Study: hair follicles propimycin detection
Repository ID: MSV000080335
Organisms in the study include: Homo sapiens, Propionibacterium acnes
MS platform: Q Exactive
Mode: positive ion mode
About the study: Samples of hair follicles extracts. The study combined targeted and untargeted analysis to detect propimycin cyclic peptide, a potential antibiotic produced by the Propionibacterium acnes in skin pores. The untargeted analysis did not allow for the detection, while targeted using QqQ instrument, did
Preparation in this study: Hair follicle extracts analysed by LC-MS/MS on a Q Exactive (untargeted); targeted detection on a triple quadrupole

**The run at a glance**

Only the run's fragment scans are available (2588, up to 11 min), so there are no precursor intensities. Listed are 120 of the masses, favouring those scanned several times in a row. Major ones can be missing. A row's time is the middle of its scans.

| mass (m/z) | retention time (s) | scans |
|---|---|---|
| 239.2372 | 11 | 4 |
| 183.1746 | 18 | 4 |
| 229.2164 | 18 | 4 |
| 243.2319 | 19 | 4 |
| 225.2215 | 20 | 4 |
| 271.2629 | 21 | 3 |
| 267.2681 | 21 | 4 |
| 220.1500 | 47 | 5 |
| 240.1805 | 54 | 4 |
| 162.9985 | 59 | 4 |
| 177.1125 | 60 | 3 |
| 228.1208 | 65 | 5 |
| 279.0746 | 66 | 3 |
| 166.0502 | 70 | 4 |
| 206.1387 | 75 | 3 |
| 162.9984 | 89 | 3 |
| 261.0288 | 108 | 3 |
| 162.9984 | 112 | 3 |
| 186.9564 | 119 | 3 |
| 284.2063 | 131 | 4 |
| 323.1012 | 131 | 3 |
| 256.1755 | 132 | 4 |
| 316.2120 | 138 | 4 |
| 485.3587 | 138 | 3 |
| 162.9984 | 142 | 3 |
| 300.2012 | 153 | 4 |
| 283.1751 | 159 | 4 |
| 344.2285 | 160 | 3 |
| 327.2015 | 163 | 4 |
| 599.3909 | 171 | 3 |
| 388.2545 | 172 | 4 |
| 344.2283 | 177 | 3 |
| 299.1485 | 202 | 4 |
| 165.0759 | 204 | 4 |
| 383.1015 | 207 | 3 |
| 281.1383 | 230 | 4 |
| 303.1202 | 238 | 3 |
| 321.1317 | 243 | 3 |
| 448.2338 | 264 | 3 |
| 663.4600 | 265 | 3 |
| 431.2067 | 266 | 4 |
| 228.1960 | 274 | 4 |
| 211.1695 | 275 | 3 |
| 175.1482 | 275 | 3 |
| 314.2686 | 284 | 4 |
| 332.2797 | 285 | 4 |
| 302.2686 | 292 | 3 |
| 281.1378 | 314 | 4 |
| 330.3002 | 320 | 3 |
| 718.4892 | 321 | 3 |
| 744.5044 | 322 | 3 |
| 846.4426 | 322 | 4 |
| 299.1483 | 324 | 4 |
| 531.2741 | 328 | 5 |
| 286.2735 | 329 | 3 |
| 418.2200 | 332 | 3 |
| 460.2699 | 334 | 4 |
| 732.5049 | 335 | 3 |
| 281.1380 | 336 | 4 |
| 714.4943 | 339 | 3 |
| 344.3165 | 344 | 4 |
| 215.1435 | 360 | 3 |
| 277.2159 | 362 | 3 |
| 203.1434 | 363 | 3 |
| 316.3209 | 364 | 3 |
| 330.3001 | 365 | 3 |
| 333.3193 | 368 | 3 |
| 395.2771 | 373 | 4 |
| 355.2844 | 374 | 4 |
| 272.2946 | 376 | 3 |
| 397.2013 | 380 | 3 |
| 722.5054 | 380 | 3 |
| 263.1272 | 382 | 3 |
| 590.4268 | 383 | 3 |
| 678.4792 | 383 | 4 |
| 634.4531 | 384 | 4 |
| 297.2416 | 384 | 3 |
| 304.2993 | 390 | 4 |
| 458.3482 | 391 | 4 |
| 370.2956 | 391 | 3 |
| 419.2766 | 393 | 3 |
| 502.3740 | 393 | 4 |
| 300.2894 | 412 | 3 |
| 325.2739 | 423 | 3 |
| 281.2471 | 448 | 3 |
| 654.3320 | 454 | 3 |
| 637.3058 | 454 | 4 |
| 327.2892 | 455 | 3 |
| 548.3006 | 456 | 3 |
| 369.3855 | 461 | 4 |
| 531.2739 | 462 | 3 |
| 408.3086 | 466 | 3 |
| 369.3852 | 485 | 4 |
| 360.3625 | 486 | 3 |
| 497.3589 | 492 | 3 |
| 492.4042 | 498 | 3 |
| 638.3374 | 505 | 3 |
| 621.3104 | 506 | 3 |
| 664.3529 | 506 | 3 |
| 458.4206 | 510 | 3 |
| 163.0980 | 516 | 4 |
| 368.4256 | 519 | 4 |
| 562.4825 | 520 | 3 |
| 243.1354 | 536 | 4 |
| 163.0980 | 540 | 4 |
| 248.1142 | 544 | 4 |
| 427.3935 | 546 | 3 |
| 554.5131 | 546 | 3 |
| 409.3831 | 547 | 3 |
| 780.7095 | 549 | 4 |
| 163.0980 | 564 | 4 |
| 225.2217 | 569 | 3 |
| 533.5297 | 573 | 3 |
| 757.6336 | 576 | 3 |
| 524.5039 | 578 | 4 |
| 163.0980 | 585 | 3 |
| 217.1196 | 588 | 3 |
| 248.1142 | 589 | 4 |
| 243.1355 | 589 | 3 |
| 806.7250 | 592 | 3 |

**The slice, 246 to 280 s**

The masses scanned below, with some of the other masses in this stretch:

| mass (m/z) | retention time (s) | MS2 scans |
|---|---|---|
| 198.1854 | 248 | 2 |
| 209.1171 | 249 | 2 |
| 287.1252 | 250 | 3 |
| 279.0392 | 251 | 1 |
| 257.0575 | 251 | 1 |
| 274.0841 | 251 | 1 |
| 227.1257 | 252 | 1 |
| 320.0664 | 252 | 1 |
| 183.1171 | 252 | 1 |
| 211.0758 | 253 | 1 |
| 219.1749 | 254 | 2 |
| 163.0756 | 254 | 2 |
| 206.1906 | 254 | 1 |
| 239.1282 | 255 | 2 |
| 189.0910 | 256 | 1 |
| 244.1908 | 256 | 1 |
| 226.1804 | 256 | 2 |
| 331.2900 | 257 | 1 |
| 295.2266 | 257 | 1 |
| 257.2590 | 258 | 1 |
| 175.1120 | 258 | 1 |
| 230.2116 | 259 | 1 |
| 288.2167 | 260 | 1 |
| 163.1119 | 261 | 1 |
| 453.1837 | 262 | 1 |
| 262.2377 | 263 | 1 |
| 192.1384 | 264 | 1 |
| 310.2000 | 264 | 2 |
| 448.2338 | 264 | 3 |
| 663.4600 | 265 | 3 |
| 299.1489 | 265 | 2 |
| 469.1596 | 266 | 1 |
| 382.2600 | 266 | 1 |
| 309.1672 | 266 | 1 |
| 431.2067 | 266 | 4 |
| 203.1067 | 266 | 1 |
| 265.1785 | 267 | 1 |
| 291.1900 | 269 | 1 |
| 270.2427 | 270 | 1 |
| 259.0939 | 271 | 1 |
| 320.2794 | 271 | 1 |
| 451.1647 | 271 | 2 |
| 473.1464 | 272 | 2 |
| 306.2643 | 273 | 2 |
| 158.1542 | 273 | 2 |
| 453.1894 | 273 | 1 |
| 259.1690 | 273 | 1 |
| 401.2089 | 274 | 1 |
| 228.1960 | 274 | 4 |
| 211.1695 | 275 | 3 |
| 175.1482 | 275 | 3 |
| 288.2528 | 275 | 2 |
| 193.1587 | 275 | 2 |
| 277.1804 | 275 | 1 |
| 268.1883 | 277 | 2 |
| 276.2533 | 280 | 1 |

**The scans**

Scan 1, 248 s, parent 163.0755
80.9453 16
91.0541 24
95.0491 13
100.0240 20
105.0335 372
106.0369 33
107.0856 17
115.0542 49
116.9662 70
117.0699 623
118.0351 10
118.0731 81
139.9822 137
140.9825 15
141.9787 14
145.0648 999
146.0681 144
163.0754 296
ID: Composition C10H11O2+; not identified further. Estimated probability 1.00.
Fragment ions: 105.0335 C7H5O+; 115.0542 C9H7+; 117.0699 C9H9+; 145.0648 C10H9O+; 163.0754 C10H11O2+ (precursor)

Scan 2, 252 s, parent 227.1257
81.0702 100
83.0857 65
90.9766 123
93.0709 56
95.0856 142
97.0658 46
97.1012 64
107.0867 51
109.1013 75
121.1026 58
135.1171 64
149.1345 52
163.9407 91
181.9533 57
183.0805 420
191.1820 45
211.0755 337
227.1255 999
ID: Ion formula probably C10H20NaO4+. A better scan would help confirm this.

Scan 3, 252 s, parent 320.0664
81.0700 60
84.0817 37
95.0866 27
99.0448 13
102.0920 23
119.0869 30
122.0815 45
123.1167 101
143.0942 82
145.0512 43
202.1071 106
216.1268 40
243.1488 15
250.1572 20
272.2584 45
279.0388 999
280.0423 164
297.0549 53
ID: Fragments with one fitting formula: 81.0700 C6H9+. Ranked ion formulas (unconfirmed): C10H20KNO6P+, score 0.10. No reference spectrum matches.

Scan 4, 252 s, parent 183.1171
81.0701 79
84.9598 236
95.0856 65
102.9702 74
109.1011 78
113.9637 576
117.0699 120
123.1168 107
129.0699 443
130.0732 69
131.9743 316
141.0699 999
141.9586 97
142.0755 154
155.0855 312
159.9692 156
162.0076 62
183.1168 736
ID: Ion formula probably C14H15+. Estimated probability 0.83.
Fragment ions: 81.0701 C6H9+; 95.0856 C7H11+; 117.0699 C9H9+; 129.0699 C10H9+; 141.0699 C11H9+; 155.0855 C12H11+; 183.1168 C14H15+ (precursor)

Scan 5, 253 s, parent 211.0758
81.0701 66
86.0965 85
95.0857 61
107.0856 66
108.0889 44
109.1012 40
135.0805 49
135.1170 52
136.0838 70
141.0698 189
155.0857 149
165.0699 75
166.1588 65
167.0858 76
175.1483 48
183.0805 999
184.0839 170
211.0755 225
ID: Ion formula probably C14H11O2+. Estimated probability 0.50.
Fragment ions: 141.0698 C11H9+; 155.0857 C12H11+; 165.0699 C13H9+; 167.0858 C13H11+; 183.0805 C13H11O+; 211.0755 C14H11O2+ (precursor)

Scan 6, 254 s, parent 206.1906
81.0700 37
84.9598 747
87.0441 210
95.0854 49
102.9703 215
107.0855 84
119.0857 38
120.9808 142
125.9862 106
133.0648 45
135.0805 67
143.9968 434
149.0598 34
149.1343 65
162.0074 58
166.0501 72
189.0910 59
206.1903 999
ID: Fragments with one fitting formula: 119.0857 C9H11+, 107.0855 C8H11+, 95.0854 C7H11+. Formula: undetermined. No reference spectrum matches.

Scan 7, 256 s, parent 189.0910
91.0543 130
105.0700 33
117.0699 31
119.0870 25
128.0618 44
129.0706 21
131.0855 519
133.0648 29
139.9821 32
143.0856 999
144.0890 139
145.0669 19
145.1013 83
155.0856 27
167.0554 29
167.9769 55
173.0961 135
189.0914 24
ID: Composition C12H13O2+; not identified further. Estimated probability 0.99.
Fragment ions: 91.0543 C7H7+; 131.0855 C10H11+; 143.0856 C11H11+; 145.1013 C11H13+; 189.0914 C12H13O2+ (precursor)

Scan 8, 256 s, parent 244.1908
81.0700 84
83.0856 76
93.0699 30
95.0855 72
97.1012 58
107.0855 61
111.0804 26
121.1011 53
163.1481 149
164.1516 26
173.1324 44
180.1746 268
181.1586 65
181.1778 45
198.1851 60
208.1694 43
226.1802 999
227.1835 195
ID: C13H26NO3+; most likely C13H25NO3 as [M+H]+. No structure assigned. Estimated probability 0.97.
Fragment ions: 81.0700 C6H9+; 83.0856 C6H11+; 95.0855 C7H11+; 97.1012 C7H13+; 107.0855 C8H11+; 163.1481 C12H19+; 173.1324 C13H17+; 180.1746 C12H22N+; 181.1586 C12H21O+; 198.1851 C12H24NO+; 208.1694 C13H22NO+; 226.1802 C13H24NO2+
Ranked candidates for C13H25NO3 [M+H]+: 13-amino-13-oxotridecanoic acid, NC(=O)CCCCCCCCCCCC(=O)O (in silico) 0.21; other 0.79

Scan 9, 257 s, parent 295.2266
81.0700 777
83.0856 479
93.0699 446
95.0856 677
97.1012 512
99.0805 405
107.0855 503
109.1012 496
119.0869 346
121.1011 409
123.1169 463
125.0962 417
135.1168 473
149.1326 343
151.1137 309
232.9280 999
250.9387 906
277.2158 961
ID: Ion formula probably C18H31O3+. Estimated probability 0.56.
Fragment ions: 81.0700 C6H9+; 83.0856 C6H11+; 93.0699 C7H9+; 95.0856 C7H11+; 97.1012 C7H13+; 99.0805 C6H11O+; 107.0855 C8H11+; 109.1012 C8H13+; 125.0962 C8H13O+; 149.1326 C11H17+; 277.2158 C18H29O2+

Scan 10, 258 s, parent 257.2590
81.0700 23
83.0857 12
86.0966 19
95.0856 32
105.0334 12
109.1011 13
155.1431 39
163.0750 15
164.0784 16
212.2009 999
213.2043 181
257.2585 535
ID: Likely N-[3-(dimethylamino)propyl]decanamide, CCCCCCCCCC(=O)NCCCN(C)C (C15H32N2O, [M+H]+). Estimated probability 0.79.
Fragment ions: 212.2009 C13H26NO+; 257.2585 C15H33N2O+ (precursor)
Ranked candidates for C15H32N2O [M+H]+: N-[3-(dimethylamino)propyl]decanamide, CCCCCCCCCC(=O)NCCCN(C)C 0.79; other 0.21

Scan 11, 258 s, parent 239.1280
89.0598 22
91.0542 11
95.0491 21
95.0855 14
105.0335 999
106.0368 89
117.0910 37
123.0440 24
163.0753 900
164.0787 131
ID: C13H19O4+; most likely C13H18O4 as [M+H]+. No structure assigned. Estimated probability 0.97.
Fragment ions: 105.0335 C7H5O+; 163.0753 C10H11O2+

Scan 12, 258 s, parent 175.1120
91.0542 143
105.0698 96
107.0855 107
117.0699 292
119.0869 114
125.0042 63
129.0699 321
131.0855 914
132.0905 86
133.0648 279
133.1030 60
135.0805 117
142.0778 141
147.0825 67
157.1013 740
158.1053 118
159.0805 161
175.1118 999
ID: Composition C12H15O+; not identified further. Estimated probability 1.00.
Fragment ions: 91.0542 C7H7+; 105.0698 C8H9+; 107.0855 C8H11+; 117.0699 C9H9+; 129.0699 C10H9+; 131.0855 C10H11+; 133.0648 C9H9O+; 135.0805 C9H11O+; 142.0778 C11H10+•; 157.1013 C12H13+; 159.0805 C11H11O+; 175.1118 C12H15O+ (precursor)

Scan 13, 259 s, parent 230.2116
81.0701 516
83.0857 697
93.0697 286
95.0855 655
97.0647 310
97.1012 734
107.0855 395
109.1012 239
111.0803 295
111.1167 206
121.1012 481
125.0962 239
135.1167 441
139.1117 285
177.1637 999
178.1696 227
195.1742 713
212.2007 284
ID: Composition C13H28NO2+; not identified further. Estimated probability 0.99. Class: Fatty Acyls.
Fragment ions: 81.0701 C6H9+; 83.0857 C6H11+; 93.0697 C7H9+; 95.0855 C7H11+; 97.0647 C6H9O+; 97.1012 C7H13+; 107.0855 C8H11+; 109.1012 C8H13+; 111.0803 C7H11O+; 111.1167 C8H15+; 125.0962 C8H13O+; 177.1637 C13H21+; 195.1742 C13H23O+; 212.2007 C13H26NO+

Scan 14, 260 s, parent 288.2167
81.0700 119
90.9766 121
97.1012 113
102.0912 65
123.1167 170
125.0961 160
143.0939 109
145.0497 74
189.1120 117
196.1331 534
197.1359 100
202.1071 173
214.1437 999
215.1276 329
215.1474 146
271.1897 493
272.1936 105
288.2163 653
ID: Composition C15H30NO4+; not identified further. Estimated probability 0.99.
Fragment ions: 81.0700 C6H9+; 97.1012 C7H13+; 102.0912 C5H12NO+; 125.0961 C8H13O+; 145.0497 C6H9O4+; 189.1120 C9H17O4+; 202.1071 C9H16NO4+; 214.1437 C11H20NO3+; 215.1276 C11H19O4+; 271.1897 C15H27O4+; 288.2163 C15H30NO4+ (precursor)

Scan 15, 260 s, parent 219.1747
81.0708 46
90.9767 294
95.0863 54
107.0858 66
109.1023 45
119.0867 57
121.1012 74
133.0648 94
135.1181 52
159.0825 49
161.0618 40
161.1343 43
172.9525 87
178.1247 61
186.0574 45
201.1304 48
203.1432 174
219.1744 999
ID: Composition C15H23O+; not identified further.

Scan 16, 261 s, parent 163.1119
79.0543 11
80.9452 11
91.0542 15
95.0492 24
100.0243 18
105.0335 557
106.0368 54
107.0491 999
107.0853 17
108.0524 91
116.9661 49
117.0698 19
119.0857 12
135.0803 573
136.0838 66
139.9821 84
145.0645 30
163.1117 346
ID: Composition C11H15O+; not identified further. Estimated probability 1.00.
Fragment ions: 105.0335 C7H5O+; 107.0491 C7H7O+; 135.0803 C9H11O+; 163.1117 C11H15O+ (precursor)
Ranked candidates for C11H16O2 [M+H-H2O]+: 1-(4-ethoxyphenyl)propan-1-ol, CCOc1ccc(C(O)CC)cc1 0.18; other 0.82

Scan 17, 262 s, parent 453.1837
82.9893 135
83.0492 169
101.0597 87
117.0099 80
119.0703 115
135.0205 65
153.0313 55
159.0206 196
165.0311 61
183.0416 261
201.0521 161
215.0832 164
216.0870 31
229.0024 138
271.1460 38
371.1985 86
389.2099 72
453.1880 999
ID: Fragments with one fitting formula: 119.0703 C5H11O3+, 101.0597 C5H9O2+, 83.0492 C5H7O+. Formula: undetermined. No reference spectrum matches.

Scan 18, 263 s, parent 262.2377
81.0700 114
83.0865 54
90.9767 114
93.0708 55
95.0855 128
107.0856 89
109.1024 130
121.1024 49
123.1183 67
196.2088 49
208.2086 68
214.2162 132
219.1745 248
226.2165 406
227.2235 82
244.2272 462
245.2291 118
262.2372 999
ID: Ion formula probably C14H32NO3+. Estimated probability 0.63.
Fragment ions: 81.0700 C6H9+; 83.0865 C6H11+; 93.0708 C7H9+; 95.0855 C7H11+; 107.0856 C8H11+; 214.2162 C13H28NO+; 226.2165 C14H28NO+; 244.2272 C14H30NO2+; 262.2372 C14H32NO3+ (precursor)

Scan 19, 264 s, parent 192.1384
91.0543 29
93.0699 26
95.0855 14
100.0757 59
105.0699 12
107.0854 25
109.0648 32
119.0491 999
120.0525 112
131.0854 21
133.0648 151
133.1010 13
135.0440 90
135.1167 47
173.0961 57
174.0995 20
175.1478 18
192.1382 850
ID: Composition C12H18NO+; not identified further. Estimated probability 1.00.
Fragment ions: 100.0757 C5H10NO+; 119.0491 C8H7O+; 133.0648 C9H9O+; 192.1382 C12H18NO+ (precursor)

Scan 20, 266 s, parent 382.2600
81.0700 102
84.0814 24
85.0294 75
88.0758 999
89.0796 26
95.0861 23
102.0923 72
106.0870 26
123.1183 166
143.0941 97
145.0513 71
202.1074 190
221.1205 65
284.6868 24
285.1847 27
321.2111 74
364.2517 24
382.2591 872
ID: Ion formula probably C21H36NO5+. Estimated probability 0.69.
Fragment ions: 81.0700 C6H9+; 85.0294 C4H5O2+; 88.0758 C4H10NO+; 102.0923 C5H12NO+; 202.1074 C9H16NO4+; 382.2591 C21H36NO5+ (precursor)

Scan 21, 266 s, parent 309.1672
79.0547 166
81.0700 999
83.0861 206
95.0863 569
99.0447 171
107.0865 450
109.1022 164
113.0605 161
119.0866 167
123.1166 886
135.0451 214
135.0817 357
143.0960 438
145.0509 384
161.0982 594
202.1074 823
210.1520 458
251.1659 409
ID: Fragments with one fitting formula: 145.0509 C7H5N4+, 113.0605 C6H9O2+, 99.0447 C5H7O2+, 95.0863 C7H11+, 83.0861 C6H11+, 81.0700 C6H9+, 79.0547 C6H7+. Formula: undetermined. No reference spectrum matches.

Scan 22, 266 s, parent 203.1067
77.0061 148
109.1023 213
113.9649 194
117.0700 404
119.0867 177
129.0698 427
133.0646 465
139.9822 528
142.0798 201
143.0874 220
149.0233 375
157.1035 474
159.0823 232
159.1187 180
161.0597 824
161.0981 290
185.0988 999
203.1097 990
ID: Mass differences fit C3H6 to 161.0597. Fragments with one fitting formula: 129.0698 C10H9+, 117.0700 C9H9+. Formula: undetermined. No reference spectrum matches.

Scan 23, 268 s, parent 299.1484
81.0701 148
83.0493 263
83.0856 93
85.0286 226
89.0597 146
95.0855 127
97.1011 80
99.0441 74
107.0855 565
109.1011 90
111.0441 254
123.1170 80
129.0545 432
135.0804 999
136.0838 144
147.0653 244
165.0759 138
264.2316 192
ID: C15H23O6+; most likely C15H22O6 as [M+H]+. No structure assigned. Estimated probability 0.93.
Fragment ions: 81.0701 C6H9+; 83.0493 C5H7O+; 83.0856 C6H11+; 85.0286 C4H5O2+; 89.0597 C4H9O2+; 95.0855 C7H11+; 97.1011 C7H13+; 99.0441 C5H7O2+; 107.0855 C8H11+; 109.1011 C8H13+; 111.0441 C6H7O2+; 129.0545 C6H9O3+; 135.0804 C9H11O+; 147.0653 C6H11O4+; 165.0759 C6H13O5+
Ranked candidates for C15H22O6 [M+H]+: Cc1ccc(C2OCC(O)C(C(O)C(O)CO)O2)cc1C 0.08; Cc1ccc(C2OC(CO)C(O)C(C(O)CO)O2)cc1C 0.08; Cc1ccc(C2OCC(O)C(C(O)C(O)CO)O2)c(C)c1 0.06; other 0.78

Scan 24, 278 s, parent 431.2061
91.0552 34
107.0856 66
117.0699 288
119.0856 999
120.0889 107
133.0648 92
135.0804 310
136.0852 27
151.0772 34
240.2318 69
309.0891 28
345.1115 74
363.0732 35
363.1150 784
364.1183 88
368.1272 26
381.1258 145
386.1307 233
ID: Composition C24H31O7+; not identified further. Estimated probability 0.99.
Fragment ions: 107.0856 C8H11+; 117.0699 C9H9+; 119.0856 C9H11+; 133.0648 C9H9O+; 135.0804 C9H11O+

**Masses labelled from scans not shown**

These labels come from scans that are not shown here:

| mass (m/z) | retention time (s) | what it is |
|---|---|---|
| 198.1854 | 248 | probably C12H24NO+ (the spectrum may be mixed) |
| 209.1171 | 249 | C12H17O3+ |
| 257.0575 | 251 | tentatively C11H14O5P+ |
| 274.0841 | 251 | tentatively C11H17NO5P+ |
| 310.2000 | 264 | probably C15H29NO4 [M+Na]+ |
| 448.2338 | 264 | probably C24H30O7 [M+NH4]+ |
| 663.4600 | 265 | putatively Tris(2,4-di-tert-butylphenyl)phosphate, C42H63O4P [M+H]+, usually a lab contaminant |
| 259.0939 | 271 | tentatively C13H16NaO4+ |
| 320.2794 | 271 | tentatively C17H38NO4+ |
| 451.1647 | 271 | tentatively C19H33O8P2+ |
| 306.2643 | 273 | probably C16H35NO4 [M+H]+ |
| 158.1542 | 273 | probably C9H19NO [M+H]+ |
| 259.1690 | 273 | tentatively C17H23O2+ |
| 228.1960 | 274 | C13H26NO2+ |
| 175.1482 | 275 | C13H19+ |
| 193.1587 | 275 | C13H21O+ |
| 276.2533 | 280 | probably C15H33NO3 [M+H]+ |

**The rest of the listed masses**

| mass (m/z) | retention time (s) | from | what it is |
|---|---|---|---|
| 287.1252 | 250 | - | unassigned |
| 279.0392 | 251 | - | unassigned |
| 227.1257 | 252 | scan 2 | tentatively C10H20NaO4+ |
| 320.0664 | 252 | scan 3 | unassigned |
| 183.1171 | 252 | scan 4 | tentatively C14H15+ |
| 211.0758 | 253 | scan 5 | tentatively C14H11O2+ |
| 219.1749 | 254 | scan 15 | probably C15H23O+ |
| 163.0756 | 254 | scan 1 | C10H11O2+ |
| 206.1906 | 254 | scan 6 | unassigned |
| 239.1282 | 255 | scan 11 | probably C13H18O4 [M+H]+ |
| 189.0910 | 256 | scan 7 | C12H13O2+ |
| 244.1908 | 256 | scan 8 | probably C13H25NO3 [M+H]+ |
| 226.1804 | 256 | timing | probably [M+H-H2O]+ of the molecule that gives 244.1908 (C13H25NO3) |
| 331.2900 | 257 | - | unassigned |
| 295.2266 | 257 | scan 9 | tentatively C18H31O3+ |
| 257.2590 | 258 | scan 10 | likely N-[3-(dimethylamino)propyl]decanamide, C15H32N2O [M+H]+, usually a lab contaminant |
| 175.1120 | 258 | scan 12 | C12H15O+ |
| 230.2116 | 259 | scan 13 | C13H28NO2+ |
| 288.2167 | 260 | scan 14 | C15H30NO4+ |
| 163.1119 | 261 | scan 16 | C11H15O+ |
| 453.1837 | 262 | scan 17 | unassigned |
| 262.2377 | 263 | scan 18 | tentatively C14H32NO3+ |
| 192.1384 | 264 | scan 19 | C12H18NO+ |
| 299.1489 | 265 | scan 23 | probably C15H22O6 [M+H]+ |
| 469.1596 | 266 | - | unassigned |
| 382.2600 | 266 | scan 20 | tentatively C21H36NO5+ |
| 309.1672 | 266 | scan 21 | unassigned |
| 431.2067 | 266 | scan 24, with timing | probably [M+H]+ of the molecule that gives 448.2338 (C24H30O7) |
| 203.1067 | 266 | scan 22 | unassigned |
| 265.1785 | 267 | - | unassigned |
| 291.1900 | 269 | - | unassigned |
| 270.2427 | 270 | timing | probably [M+H-2H2O]+ of the molecule that gives 306.2643 (C16H35NO4) |
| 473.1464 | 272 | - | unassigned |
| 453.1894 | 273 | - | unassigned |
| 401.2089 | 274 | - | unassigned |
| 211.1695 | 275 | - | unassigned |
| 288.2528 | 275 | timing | probably [M+H-H2O]+ of the molecule that gives 306.2643 (C16H35NO4) |
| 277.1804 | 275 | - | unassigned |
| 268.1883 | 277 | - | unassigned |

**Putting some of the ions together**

- At 256 s, 2 masses probably come from one molecule, C13H25NO3: 244.1908 [M+H]+ and 226.1804 [M+H-H2O]+.
- At 264 s, 2 masses probably come from one molecule, C24H30O7: 448.2338 [M+NH4]+ and 431.2067 [M+H]+.
- At 273 s, 3 masses probably come from one molecule, C16H35NO4: 306.2643 [M+H]+, 288.2528 [M+H-H2O]+ and 270.2427 [M+H-2H2O]+.